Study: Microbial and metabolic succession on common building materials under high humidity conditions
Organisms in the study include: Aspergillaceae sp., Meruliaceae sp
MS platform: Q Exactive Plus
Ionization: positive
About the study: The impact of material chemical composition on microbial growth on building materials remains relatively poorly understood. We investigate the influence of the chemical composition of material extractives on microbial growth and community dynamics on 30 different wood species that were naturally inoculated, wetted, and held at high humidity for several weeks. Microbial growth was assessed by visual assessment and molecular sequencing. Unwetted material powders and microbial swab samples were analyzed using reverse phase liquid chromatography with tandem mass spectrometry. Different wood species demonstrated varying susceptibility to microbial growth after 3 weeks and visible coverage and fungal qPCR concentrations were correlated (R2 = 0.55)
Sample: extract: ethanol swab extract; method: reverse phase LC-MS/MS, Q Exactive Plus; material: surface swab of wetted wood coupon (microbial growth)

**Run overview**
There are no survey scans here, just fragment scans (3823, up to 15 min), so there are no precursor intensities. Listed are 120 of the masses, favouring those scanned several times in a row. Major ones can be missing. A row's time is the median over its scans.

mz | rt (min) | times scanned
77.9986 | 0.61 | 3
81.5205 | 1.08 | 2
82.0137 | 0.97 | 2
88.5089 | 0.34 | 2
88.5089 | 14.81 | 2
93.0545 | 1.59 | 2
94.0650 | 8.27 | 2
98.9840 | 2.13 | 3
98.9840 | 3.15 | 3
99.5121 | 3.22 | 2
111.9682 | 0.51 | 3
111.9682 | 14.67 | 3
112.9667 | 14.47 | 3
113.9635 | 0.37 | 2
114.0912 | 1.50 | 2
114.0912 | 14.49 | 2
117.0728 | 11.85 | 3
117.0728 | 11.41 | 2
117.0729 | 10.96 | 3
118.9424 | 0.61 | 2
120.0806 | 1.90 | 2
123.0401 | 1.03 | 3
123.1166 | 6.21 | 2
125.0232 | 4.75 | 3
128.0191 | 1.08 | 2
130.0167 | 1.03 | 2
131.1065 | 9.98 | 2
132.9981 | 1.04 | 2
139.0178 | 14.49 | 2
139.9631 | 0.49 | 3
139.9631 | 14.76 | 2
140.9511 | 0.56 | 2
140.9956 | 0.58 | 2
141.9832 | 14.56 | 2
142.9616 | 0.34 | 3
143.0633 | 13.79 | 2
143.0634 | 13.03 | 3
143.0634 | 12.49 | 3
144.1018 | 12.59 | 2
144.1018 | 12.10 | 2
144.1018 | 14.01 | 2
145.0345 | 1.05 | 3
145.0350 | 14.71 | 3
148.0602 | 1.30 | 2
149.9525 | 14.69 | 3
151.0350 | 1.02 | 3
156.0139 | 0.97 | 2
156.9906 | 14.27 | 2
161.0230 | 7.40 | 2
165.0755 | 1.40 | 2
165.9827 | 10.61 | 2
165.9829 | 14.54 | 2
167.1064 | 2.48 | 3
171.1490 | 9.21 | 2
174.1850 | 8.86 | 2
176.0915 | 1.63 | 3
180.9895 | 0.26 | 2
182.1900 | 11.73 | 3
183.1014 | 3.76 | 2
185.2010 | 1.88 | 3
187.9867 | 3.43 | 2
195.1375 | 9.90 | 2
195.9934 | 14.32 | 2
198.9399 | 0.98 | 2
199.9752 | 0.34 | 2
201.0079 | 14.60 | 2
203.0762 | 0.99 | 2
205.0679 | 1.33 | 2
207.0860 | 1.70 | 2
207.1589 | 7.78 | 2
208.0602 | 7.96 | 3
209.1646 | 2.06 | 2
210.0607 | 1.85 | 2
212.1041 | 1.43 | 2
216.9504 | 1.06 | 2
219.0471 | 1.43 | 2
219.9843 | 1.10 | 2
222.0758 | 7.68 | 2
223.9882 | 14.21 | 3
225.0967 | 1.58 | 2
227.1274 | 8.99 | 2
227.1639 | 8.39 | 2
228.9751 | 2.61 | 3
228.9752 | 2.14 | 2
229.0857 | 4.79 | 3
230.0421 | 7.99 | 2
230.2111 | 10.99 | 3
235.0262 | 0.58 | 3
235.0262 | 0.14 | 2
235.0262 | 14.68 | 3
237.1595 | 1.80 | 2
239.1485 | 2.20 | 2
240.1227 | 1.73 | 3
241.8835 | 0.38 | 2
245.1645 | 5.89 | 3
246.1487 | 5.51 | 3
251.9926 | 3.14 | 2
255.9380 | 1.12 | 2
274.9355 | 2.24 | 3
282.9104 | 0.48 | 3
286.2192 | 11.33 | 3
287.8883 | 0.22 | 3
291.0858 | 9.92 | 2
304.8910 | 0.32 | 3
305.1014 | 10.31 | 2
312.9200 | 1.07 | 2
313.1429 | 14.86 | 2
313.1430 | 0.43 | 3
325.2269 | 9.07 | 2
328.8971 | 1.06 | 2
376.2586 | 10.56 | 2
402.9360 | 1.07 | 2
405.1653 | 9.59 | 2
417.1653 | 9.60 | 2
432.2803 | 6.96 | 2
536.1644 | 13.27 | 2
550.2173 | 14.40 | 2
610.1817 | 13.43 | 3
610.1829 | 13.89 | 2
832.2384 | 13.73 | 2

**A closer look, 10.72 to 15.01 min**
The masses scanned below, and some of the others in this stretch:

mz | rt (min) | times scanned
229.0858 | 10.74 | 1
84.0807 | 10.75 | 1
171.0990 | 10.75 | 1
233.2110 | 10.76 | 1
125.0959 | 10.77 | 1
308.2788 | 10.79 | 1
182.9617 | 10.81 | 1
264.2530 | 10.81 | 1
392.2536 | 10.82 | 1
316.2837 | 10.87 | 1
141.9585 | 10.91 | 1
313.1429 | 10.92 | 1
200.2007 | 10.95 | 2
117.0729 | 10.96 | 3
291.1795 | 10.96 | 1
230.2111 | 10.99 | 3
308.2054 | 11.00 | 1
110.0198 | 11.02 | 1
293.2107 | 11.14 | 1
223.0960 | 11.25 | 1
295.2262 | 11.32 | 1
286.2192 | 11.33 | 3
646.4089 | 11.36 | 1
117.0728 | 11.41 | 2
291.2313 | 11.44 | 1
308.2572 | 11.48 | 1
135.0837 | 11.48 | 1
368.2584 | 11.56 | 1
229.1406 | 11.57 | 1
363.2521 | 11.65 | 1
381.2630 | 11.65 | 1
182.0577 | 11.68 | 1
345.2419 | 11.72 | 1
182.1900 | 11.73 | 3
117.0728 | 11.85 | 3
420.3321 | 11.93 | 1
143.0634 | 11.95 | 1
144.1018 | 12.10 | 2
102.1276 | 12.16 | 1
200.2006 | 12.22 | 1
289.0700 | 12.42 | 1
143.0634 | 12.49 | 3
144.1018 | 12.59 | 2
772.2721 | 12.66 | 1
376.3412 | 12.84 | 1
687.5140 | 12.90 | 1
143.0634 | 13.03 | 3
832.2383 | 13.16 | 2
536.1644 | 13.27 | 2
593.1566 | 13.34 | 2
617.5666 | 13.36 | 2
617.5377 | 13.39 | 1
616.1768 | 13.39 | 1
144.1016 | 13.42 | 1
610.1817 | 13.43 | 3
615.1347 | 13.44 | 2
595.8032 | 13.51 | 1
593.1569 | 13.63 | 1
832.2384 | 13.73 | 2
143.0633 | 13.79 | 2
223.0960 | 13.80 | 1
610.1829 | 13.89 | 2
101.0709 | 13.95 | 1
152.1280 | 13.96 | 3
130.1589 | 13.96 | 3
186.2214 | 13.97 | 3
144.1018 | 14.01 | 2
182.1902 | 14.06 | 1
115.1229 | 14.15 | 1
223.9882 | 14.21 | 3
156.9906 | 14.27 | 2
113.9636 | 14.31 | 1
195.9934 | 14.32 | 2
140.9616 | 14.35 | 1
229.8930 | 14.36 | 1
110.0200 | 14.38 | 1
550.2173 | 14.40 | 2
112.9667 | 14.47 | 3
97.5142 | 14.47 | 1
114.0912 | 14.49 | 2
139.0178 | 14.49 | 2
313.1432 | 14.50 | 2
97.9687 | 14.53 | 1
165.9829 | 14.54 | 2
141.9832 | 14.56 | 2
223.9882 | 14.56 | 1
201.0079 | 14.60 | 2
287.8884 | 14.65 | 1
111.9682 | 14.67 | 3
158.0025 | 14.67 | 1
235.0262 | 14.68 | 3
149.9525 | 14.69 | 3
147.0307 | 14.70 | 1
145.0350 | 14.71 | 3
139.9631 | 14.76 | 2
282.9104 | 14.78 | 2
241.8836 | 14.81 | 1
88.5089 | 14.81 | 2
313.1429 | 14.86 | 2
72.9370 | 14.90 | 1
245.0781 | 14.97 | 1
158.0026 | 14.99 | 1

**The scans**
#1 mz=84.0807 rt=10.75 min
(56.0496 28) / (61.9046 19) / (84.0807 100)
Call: Ion formula C5H10N+; adduct and structure open. This scan alone may not settle the call. Confidence 0.98.
Peak formulas, by exact mass: 84.0807 C5H10N+ precursor; 56.0496 C3H6N+ (C2H4 lost)
Chance of each structure for C5H11NO [M+H-H2O]+: Prolinol, OCC1CCCN1 0.16; none of these 0.84

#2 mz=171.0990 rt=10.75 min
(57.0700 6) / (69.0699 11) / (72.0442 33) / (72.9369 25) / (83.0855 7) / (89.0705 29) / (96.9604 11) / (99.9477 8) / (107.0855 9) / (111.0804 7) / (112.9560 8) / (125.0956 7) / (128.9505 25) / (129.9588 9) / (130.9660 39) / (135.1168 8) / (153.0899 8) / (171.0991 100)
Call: Ion formula C7H16NaO3+; adduct and structure open. Another ion of the same compound would help confirm this.

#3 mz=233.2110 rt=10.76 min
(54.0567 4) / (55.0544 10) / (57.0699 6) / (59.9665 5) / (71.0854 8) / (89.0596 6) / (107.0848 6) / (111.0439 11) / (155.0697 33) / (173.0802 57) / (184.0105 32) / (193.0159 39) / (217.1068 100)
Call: Tentative composition C13H29O3+. This spectrum alone may not be enough to confirm it. Some main peaks are unassigned, so the spectrum may be mixed.

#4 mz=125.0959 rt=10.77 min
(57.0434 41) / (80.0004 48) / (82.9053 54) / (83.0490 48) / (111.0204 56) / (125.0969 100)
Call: C8H13O+; most likely C8H12O as [M+H]+. No structure assigned.

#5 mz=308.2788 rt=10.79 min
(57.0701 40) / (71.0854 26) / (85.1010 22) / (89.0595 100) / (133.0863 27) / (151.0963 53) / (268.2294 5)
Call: C16H38NO4+; most likely C16H34O4 as [M+NH4]+. No structure assigned. Confidence 0.96. Likely class: Organooxygen compounds.
Peak formulas, by exact mass: 151.0963 C6H15O4+; 85.1010 C6H13+; 71.0854 C5H11+; 57.0701 C4H9+
Chance of each structure for C16H34O4 [M+NH4]+: 2-[2-(2-decoxyethoxy)ethoxy]ethanol, CCCCCCCCCCOCCOCCOCCO 0.49; 2-[2-[2-(8-methylnonoxy)ethoxy]ethoxy]ethanol, CC(C)CCCCCCCOCCOCCOCCO 0.14; 2-[2-[2-(3-methylnonoxy)ethoxy]ethoxy]ethanol, CCCCCCC(C)CCOCCOCCOCCO 0.06; 2-[2-[2-(7-methylnonoxy)ethoxy]ethoxy]ethanol, CCC(C)CCCCCCOCCOCCOCCO 0.04; none of these 0.27

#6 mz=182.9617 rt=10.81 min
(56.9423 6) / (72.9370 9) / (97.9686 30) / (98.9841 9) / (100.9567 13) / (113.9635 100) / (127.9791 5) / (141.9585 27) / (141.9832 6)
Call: Reads as inorganic or metal-containing ion. Confidence 0.80.

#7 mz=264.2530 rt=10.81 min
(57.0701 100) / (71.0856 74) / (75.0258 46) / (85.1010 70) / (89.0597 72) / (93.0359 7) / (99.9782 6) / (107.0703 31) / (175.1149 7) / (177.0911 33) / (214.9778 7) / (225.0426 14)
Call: C14H34NO3+; most likely C14H30O3 as [M+NH4]+. No structure assigned. Confidence 0.93. Likely class: Organooxygen compounds.
Peak formulas, by exact mass: 107.0703 C4H11O3+; 85.1010 C6H13+; 71.0856 C5H11+; 57.0701 C4H9+
Chance of each structure for C14H30O3 [M+NH4]+: 2-(2-decoxyethoxy)ethanol, CCCCCCCCCCOCCOCCO 0.13; 2-[2-(7-methylnonoxy)ethoxy]ethanol, CCC(C)CCCCCCOCCOCCO 0.10; 2-[2-(8-methylnonoxy)ethoxy]ethanol, CC(C)CCCCCCCOCCOCCO 0.05; 2-[2-(3-methylnonoxy)ethoxy]ethanol, CCCCCCC(C)CCOCCOCCO 0.03; CC(C)CCCC(C)CCOCCOCCO (in silico) 0.03; none of these 0.66

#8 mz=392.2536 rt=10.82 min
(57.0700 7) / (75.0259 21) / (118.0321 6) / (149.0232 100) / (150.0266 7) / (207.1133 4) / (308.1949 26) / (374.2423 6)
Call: Tentative composition C21H34N3O4+. Confidence 0.58.
Peak formulas, by exact mass: 374.2423 C21H32N3O3+ (H2O lost); 308.1949 C16H26N3O3+ (C5H8O lost); 207.1133 C11H15N2O2+; 149.0232 C8H5O3+; 57.0700 C4H9+

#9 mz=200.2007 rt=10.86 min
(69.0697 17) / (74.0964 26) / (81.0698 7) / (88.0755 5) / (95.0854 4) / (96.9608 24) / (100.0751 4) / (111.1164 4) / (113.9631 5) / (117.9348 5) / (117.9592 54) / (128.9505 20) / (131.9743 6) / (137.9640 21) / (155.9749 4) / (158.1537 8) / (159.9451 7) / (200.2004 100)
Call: C12H26NO+; most likely C12H25NO as [M+H]+. No structure assigned.

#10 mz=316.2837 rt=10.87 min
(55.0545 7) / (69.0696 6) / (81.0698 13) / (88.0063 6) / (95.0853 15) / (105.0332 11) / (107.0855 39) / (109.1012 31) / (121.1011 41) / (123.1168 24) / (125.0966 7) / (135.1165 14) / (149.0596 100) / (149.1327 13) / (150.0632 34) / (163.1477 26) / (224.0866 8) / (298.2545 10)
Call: Tentative composition C18H38NO3+. This spectrum alone may not be enough to confirm it. Confidence 0.59.
Peak formulas, by exact mass: 163.1477 C12H19+; 149.1327 C11H17+; 135.1165 C10H15+; 125.0966 C8H13O+; 123.1168 C9H15+; 121.1011 C9H13+; 109.1012 C8H13+; 107.0855 C8H11+; 95.0853 C7H11+; 81.0698 C6H9+; 69.0696 C5H9+; 55.0545 C4H7+
Chance of each structure for C18H34O3 [M+NH4]+: FA 18:1+1O, CCCCCCCCC1OC1CCCCCCCC(=O)O 0.15; none of these 0.85

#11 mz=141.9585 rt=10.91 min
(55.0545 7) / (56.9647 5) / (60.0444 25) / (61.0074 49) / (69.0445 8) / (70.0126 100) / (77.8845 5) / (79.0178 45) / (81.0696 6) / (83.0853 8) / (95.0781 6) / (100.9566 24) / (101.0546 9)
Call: Unassigned.

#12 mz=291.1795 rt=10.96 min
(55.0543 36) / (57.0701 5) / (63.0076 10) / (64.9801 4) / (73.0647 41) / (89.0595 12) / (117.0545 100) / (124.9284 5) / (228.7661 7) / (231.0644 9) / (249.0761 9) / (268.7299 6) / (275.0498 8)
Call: C14H27O6+; most likely C14H26O6 as [M+H]+. No structure assigned. Confidence 0.92.
Peak formulas, by exact mass: 117.0545 C5H9O3+; 89.0595 C4H9O2+; 73.0647 C4H9O+; 63.0076 CH3O3+; 57.0701 C4H9+; 55.0543 C4H7+
Chance of each structure for C14H26O6 [M+H]+: CC(OC(=O)OC(C)(C)C)C(C)OC(=O)OC(C)(C)C 0.08; CC(C)COC(=O)OC(C)C(C)OC(=O)OCC(C)C 0.04; butan-2-yl 3-butan-2-yloxycarbonyloxybutan-2-yl carbonate, CCC(C)OC(=O)OC(C)C(C)OC(=O)OC(C)CC 0.04; none of these 0.84

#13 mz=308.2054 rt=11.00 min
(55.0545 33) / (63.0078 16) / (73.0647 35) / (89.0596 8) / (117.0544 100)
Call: Appears at about the same time as scan 12, and together they fit one molecule, C14H26O6, as [M+H]+ there and [M+NH4]+ here. That would make the ion C14H30NO6+.
Peak formulas, by exact mass: 117.0544 C5H9O3+; 89.0596 C4H9O2+; 73.0647 C4H9O+; 63.0078 CH3O3+; 55.0545 C4H7+
Chance of each structure for C14H26O6 [M+NH4]+: CC(OC(=O)OC(C)(C)C)C(C)OC(=O)OC(C)(C)C 0.11; CC(C)(C)OC(=O)OCCCCOC(=O)OC(C)(C)C (in silico) 0.08; butan-2-yl 3-butan-2-yloxycarbonyloxybutan-2-yl carbonate, CCC(C)OC(=O)OC(C)C(C)OC(=O)OC(C)CC 0.04; none of these 0.77

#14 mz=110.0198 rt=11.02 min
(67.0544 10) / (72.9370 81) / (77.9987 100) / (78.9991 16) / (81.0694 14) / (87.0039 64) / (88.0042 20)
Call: Unassigned.

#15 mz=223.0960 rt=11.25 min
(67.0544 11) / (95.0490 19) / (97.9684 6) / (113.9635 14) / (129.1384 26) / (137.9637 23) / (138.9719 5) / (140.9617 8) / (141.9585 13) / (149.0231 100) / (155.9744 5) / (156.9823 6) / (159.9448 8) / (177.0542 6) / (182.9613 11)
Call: Diethyl phthalate, CCOC(=O)c1ccccc1C(=O)OCC or a close isomer (C12H14O4, [M+H]+). Confidence 0.93. Likely class: Benzene and substituted derivatives.
Peak formulas, by exact mass: 177.0542 C10H9O3+ (C2H6O lost); 149.0231 C8H5O3+ (C4H10O lost); 95.0490 C6H7O+; 67.0544 C5H7+
Chance of each structure for C12H14O4 [M+H]+: Diethyl phthalate, CCOC(=O)c1ccccc1C(=O)OCC 0.47; none of these 0.53

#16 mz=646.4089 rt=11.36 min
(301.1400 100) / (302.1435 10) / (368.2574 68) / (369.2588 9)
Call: Tentative formulas, best first: C32H65KNO7S+, score 0.09.

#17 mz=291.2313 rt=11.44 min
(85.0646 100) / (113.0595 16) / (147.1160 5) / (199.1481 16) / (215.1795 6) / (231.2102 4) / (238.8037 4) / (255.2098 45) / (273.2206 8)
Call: C19H31O2+; most likely C19H30O2 as [M+H]+. No structure assigned. Confidence 0.72.
Peak formulas, by exact mass: 273.2206 C19H29O+ (H2O lost); 255.2098 C19H27+ (2 H2O lost); 231.2102 C17H27+ (C2H4O2 lost); 215.1795 C16H23+ (C3H8O2 lost); 147.1160 C11H15+; 113.0595 C6H9O2+; 85.0646 C5H9O+

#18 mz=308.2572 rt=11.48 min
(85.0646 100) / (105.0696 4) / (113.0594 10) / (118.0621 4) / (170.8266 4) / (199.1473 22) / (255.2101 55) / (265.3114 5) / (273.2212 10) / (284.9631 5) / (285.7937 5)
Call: Appears at about the same time as scan 17, and the two masses fit one molecule, C19H30O2, as [M+H]+ there and [M+NH4]+ here. So this ion is probably C19H34NO2+.
Peak formulas, by exact mass: 273.2212 C19H29O+ (H2O + NH3 lost); 255.2101 C19H27+ (2 H2O + NH3 lost); 113.0594 C6H9O2+; 105.0696 C8H9+; 85.0646 C5H9O+
Chance of each structure for C19H30O2 [M+NH4]+: Androsterone, CC12CCC3C(CCC4CC(O)CCC43C)C1CCC2=O 0.11; 3-Hydroxyandrostan-16-one, CC12CCC3C(CCC4CC(O)CCC43C)C1CC(=O)C2 0.11; none of these 0.78

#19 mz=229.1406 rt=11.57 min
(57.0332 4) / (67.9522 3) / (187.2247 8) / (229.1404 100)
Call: Ion formula C10H22NaO4+; adduct and structure open. Another ion of the same compound would help confirm this.

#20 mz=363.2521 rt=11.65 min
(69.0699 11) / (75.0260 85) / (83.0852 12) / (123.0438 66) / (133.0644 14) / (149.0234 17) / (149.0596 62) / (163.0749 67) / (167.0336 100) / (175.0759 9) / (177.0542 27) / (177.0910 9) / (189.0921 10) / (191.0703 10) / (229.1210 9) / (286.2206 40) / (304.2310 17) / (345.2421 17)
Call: Ion formula C22H35O4+; adduct and structure open. Confidence 1.00.
Peak formulas, by exact mass: 345.2421 C22H33O3+ (H2O lost); 191.0703 C11H11O3+; 177.0910 C11H13O2+; 177.0542 C10H9O3+; 175.0759 C11H11O2+; 167.0336 C8H7O4+; 163.0749 C10H11O2+; 149.0596 C9H9O2+; 149.0234 C8H5O3+; 133.0644 C9H9O+; 123.0438 C7H7O2+; 83.0852 C6H11+; 69.0699 C5H9+
Chance of each structure for C22H34O4 [M+H]+: 6,8-dihydroxy-3-tridecyl-3,4-dihydroisochromen-1-one, CCCCCCCCCCCCCC1Cc2cc(O)cc(O)c2C(=O)O1 0.13; 2,4-Dihydroxy-6-(8-pentadecenyl)benzoic acid, CCCCCCC=CCCCCCCCc1cc(O)cc(O)c1C(=O)O 0.09; none of these 0.78

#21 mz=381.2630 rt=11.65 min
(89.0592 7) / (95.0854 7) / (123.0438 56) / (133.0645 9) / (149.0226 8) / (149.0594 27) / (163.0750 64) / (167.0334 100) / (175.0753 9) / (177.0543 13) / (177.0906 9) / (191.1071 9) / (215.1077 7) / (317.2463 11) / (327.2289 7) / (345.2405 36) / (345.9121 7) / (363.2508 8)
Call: Ion formula C22H37O5+; adduct and structure open. Confidence 1.00.
Peak formulas, by exact mass: 363.2508 C22H35O4+ (H2O lost); 345.2405 C22H33O3+ (2 H2O lost); 317.2463 C21H33O2+ (CH2O2 + H2O lost); 191.1071 C12H15O2+; 177.0906 C11H13O2+; 177.0543 C10H9O3+; 175.0753 C11H11O2+; 167.0334 C8H7O4+; 163.0750 C10H11O2+; 149.0594 C9H9O2+; 149.0226 C8H5O3+; 133.0645 C9H9O+; 123.0438 C7H7O2+; 95.0854 C7H11+

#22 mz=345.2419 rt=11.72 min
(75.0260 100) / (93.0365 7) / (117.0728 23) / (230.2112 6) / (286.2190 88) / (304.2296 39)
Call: Tentative composition C22H33O3+. Another ion of the same compound would help confirm this. Some main peaks are unassigned, so the spectrum may be mixed.

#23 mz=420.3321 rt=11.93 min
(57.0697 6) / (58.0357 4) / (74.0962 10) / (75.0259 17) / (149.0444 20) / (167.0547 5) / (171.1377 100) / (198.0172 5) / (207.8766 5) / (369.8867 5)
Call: C22H46NO6+; most likely C22H42O6 as [M+NH4]+. No structure assigned. Confidence 0.92.
Peak formulas, by exact mass: 171.1377 C10H19O2+; 167.0547 C5H11O6+; 149.0444 C5H9O5+; 57.0697 C4H9+
Chance of each structure for C22H42O6 [M+NH4]+: Triethylene glycol bis(2-ethylhexanoate), CCCCC(CC)C(=O)OCCOCCOCCOC(=O)C(CC)CCCC 0.22; 2-[2-(2-octanoyloxyethoxy)ethoxy]ethyl octanoate, CCCCCCCC(=O)OCCOCCOCCOC(=O)CCCCCCC 0.04; none of these 0.74

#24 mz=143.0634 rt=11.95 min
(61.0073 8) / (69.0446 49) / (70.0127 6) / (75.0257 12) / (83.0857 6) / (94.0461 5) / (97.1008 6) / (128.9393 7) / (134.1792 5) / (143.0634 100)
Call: C6H11N2S+; most likely C6H10N2S as [M+H]+. No structure assigned. Confidence 0.87.
Peak formulas, by exact mass: 143.0634 C6H11N2S+ precursor; 83.0857 C6H11+ (N2S lost); 75.0257 C3H7S+ (C3H4N2 lost); 69.0446 C3H5N2+ (C3H6S lost)
Chance of each structure for C6H10N2S [M+H]+: 3-imidazol-1-ylpropane-1-thiol, SCCCn1ccnc1 0.17; 1-imidazol-1-ylpropane-2-thiol, CC(S)Cn1ccnc1 0.04; none of these 0.79

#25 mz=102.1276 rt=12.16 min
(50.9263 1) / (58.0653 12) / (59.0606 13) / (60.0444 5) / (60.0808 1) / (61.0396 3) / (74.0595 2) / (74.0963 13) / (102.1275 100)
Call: C6H16N+; most likely C6H15N as [M+H]+. No structure assigned. Confidence 0.97. Likely class: Organonitrogen compounds.
Peak formulas, by exact mass: 102.1275 C6H16N+ precursor; 74.0963 C4H12N+ (C2H4 lost); 60.0808 C3H10N+ (C3H6 lost); 58.0653 C3H8N+ (C3H8 lost)
Chance of each structure for C6H15N [M+H]+: Triethylamine, CCN(CC)CC 0.35; hexylamine, CCCCCCN 0.10; none of these 0.55

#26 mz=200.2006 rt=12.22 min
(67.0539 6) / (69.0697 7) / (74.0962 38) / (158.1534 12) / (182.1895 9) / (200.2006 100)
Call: C12H26NO+; most likely C12H25NO as [M+H]+. No structure assigned. Confidence 0.88.
Peak formulas, by exact mass: 200.2006 C12H26NO+ precursor; 182.1895 C12H24N+ (H2O lost); 158.1534 C9H20NO+ (C3H6 lost); 74.0962 C4H12N+; 69.0697 C5H9+; 67.0539 C5H7+
Chance of each structure for C12H25NO [M+H]+: N,N-diethyloctanamide, CCCCCCCC(=O)N(CC)CC 0.28; none of these 0.72

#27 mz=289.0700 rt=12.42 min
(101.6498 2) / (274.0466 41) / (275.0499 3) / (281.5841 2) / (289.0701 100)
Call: C15H13O6+; most likely C15H12O6 as [M+H]+. No structure assigned. Confidence 0.79.
Peak formulas, by exact mass: 289.0701 C15H13O6+ precursor; 274.0466 C14H10O6+•

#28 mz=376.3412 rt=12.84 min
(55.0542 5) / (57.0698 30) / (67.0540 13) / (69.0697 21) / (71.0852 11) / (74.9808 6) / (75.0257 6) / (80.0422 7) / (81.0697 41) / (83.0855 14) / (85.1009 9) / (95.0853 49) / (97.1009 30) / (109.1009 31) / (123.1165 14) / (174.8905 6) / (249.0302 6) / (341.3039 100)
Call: Level 3: C21H42O4 | [M+NH4]+ | MG 18:0 or isomer. The spectrum gives chain length, not branching or attachment site. Compound class: monoacylglycerol.
Peak formulas, by exact mass: 341.3039 C21H41O3+ (H2O + NH3 lost); 123.1165 C9H15+; 109.1009 C8H13+; 97.1009 C7H13+; 95.0853 C7H11+; 85.1009 C6H13+; 83.0855 C6H11+; 81.0697 C6H9+; 71.0852 C5H11+

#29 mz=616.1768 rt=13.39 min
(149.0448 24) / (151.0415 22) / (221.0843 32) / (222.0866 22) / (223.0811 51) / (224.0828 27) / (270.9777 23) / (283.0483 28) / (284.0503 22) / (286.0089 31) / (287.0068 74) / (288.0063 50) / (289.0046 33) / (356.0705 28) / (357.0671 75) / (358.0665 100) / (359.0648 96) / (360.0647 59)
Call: Tentative formulas, best first: C28H30N3O13+, score 0.13.

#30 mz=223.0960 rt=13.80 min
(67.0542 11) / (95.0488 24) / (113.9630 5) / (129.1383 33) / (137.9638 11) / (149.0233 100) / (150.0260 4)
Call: Diethyl phthalate, CCOC(=O)c1ccccc1C(=O)OCC or a close isomer (C12H14O4, [M+H]+). Confidence 0.95. Likely class: Benzene and substituted derivatives.
Peak formulas, by exact mass: 149.0233 C8H5O3+ (C4H10O lost); 95.0488 C6H7O+; 67.0542 C5H7+
Chance of each structure for C12H14O4 [M+H]+: Diethyl phthalate, CCOC(=O)c1ccccc1C(=O)OCC 0.48; none of these 0.52

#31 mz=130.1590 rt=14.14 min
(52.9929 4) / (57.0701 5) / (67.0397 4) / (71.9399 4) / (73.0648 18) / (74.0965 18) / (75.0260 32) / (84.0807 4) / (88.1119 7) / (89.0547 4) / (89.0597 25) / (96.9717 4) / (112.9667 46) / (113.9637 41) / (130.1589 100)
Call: Ion formula C8H20N+; adduct and structure open.

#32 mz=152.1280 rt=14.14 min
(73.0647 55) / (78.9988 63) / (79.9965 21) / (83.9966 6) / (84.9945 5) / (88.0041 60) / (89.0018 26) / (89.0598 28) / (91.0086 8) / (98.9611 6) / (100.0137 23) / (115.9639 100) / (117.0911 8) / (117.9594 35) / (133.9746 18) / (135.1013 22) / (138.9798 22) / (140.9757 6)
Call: Ion formula C6H18NO3+; adduct and structure open. Some main peaks are unassigned, so the spectrum may be mixed.

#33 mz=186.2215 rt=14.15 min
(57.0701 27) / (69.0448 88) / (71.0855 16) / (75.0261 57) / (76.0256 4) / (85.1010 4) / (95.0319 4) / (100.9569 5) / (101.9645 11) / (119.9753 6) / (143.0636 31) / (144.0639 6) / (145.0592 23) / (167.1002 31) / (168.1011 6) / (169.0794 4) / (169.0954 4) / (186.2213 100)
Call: Tentative composition C12H28N+. This scan alone may not settle the call. Some main peaks are unassigned, so the spectrum may be mixed.

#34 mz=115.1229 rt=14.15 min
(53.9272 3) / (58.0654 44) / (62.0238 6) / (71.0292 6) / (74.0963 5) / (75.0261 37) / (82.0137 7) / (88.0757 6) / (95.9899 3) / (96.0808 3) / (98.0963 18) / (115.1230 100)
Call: Ion formula C6H15N2+; adduct and structure open. Confidence 1.00.
Peak formulas, by exact mass: 115.1230 C6H15N2+ precursor; 98.0963 C6H12N+ (NH3 lost); 74.0963 C4H12N+ (C2H3N lost); 58.0654 C3H8N+ (C3H7N lost)

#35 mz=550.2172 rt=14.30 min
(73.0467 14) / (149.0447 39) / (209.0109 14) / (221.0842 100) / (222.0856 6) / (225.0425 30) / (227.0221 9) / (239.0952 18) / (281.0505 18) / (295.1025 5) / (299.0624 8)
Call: Reads as siloxane background ion. Confidence 0.95.

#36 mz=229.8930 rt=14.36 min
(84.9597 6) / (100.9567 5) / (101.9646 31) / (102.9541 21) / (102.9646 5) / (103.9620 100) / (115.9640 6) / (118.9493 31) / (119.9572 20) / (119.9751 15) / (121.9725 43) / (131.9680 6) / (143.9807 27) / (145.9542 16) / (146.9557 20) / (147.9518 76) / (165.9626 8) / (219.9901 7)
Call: Reads as inorganic or metal-containing ion. Confidence 0.65.

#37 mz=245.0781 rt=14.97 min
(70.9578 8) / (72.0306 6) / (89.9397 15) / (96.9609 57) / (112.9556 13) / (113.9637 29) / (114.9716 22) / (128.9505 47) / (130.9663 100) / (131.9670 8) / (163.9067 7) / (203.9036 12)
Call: Ion formula C12H14NaO4+; adduct and structure open. Another ion of the same compound would help confirm this. Some main peaks are unassigned, so the spectrum may be mixed.

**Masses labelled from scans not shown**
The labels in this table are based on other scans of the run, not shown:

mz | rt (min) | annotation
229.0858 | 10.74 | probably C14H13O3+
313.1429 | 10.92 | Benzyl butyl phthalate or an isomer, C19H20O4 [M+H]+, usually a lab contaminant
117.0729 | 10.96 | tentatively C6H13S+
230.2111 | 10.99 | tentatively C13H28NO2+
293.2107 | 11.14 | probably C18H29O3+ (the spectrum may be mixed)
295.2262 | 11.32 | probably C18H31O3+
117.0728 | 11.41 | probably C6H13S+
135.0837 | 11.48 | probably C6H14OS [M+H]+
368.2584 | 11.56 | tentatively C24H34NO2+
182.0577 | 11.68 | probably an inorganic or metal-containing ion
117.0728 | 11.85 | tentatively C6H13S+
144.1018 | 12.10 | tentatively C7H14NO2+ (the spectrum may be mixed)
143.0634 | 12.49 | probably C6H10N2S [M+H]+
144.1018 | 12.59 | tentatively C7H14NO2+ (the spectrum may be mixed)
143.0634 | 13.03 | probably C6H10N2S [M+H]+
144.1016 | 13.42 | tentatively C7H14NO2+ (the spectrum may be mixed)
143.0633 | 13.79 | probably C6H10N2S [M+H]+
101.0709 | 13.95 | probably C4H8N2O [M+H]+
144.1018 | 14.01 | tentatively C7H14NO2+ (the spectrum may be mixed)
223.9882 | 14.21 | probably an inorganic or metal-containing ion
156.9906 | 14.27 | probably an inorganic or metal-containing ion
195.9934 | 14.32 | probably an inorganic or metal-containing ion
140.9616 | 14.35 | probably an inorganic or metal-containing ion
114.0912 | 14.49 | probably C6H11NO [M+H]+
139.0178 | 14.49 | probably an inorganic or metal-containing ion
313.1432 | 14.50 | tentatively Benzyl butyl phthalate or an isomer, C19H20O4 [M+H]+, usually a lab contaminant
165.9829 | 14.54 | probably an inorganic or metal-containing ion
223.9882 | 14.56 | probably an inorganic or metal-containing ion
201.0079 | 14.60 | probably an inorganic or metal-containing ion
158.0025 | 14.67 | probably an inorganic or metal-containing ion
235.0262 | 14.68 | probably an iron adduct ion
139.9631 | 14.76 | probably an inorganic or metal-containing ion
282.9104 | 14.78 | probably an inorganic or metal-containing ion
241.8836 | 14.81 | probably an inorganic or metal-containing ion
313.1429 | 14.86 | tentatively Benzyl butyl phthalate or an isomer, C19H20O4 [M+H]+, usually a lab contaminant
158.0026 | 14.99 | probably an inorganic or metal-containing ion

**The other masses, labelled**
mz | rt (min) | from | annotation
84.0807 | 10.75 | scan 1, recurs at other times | probably C5H10N+ (perhaps background, or a peak's tail)
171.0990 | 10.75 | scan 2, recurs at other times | probably C7H16NaO3+ (perhaps background, or a peak's tail)
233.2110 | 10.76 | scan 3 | tentatively C13H29O3+ (the spectrum may be mixed)
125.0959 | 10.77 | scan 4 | probably C8H12O [M+H]+
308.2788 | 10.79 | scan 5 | probably C16H34O4 [M+NH4]+
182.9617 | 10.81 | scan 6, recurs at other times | probably an inorganic or metal-containing ion (perhaps background, or a peak's tail)
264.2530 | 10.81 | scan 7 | probably C14H30O3 [M+NH4]+
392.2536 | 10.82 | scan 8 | tentatively C21H34N3O4+
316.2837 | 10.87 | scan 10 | tentatively C18H38NO3+
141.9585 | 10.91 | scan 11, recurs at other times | unknown (perhaps background, or a peak's tail)
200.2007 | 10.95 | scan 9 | probably C12H25NO [M+H]+
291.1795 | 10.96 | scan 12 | probably C14H26O6 [M+H]+
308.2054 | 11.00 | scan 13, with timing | probably [M+NH4]+ of the molecule that gives 291.1795 (C14H26O6)
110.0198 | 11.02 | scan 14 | unknown
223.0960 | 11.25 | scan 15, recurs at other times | Diethyl phthalate or an isomer, C12H14O4 [M+H]+, usually a lab contaminant (perhaps background, or a peak's tail)
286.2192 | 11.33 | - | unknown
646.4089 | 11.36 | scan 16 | unknown
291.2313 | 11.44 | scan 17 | probably C19H30O2 [M+H]+
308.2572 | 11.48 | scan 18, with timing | probably [M+NH4]+ of the molecule that gives 291.2313 (C19H30O2)
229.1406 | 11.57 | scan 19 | probably C10H22NaO4+
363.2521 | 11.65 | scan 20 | C22H35O4+
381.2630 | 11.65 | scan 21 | C22H37O5+
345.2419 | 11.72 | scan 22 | tentatively C22H33O3+ (the spectrum may be mixed)
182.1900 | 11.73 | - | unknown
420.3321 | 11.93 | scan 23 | probably C22H42O6 [M+NH4]+
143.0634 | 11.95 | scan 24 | probably C6H10N2S [M+H]+
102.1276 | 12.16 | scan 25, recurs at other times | probably C6H15N [M+H]+ (perhaps background, or a peak's tail)
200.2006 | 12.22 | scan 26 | probably C12H25NO [M+H]+
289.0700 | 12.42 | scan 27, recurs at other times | probably C15H12O6 [M+H]+ (perhaps background, or a peak's tail)
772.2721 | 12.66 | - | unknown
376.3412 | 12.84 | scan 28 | tentatively MG 18:0 or an isomer, C21H42O4 [M+NH4]+
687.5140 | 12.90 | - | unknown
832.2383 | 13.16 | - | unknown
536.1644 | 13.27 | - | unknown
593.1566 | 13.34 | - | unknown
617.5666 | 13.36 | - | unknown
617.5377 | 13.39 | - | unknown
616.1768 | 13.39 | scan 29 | unknown
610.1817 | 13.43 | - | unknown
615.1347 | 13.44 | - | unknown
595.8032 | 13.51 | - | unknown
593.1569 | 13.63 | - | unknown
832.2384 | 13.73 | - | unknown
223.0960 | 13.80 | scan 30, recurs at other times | Diethyl phthalate or an isomer, C12H14O4 [M+H]+, usually a lab contaminant (perhaps background, or a peak's tail)
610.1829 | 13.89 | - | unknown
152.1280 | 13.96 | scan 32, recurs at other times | probably C6H18NO3+ (the spectrum may be mixed) (perhaps background, or a peak's tail)
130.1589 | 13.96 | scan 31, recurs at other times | probably C8H20N+ (perhaps background, or a peak's tail)
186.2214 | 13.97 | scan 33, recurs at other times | tentatively C12H28N+ (the spectrum may be mixed) (perhaps background, or a peak's tail)
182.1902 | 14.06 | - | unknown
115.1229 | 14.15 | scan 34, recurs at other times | C6H15N2+ (perhaps background, or a peak's tail)
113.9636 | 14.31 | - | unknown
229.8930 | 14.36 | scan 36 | probably an inorganic or metal-containing ion
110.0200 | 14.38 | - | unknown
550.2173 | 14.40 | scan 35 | probably a siloxane background ion
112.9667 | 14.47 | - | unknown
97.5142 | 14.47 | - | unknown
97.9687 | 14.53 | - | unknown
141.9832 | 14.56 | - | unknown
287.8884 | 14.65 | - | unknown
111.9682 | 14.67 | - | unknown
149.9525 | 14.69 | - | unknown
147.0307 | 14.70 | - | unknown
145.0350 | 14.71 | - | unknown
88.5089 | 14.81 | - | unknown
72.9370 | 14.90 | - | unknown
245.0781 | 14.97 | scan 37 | probably C12H14NaO4+ (the spectrum may be mixed)

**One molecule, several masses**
- At 10.96 min, 2 masses probably come from one molecule, C14H26O6: 291.1795 [M+H]+ and 308.2054 [M+NH4]+.
- At 11.44 min, 2 masses probably come from one molecule, C19H30O2: 291.2313 [M+H]+ and 308.2572 [M+NH4]+.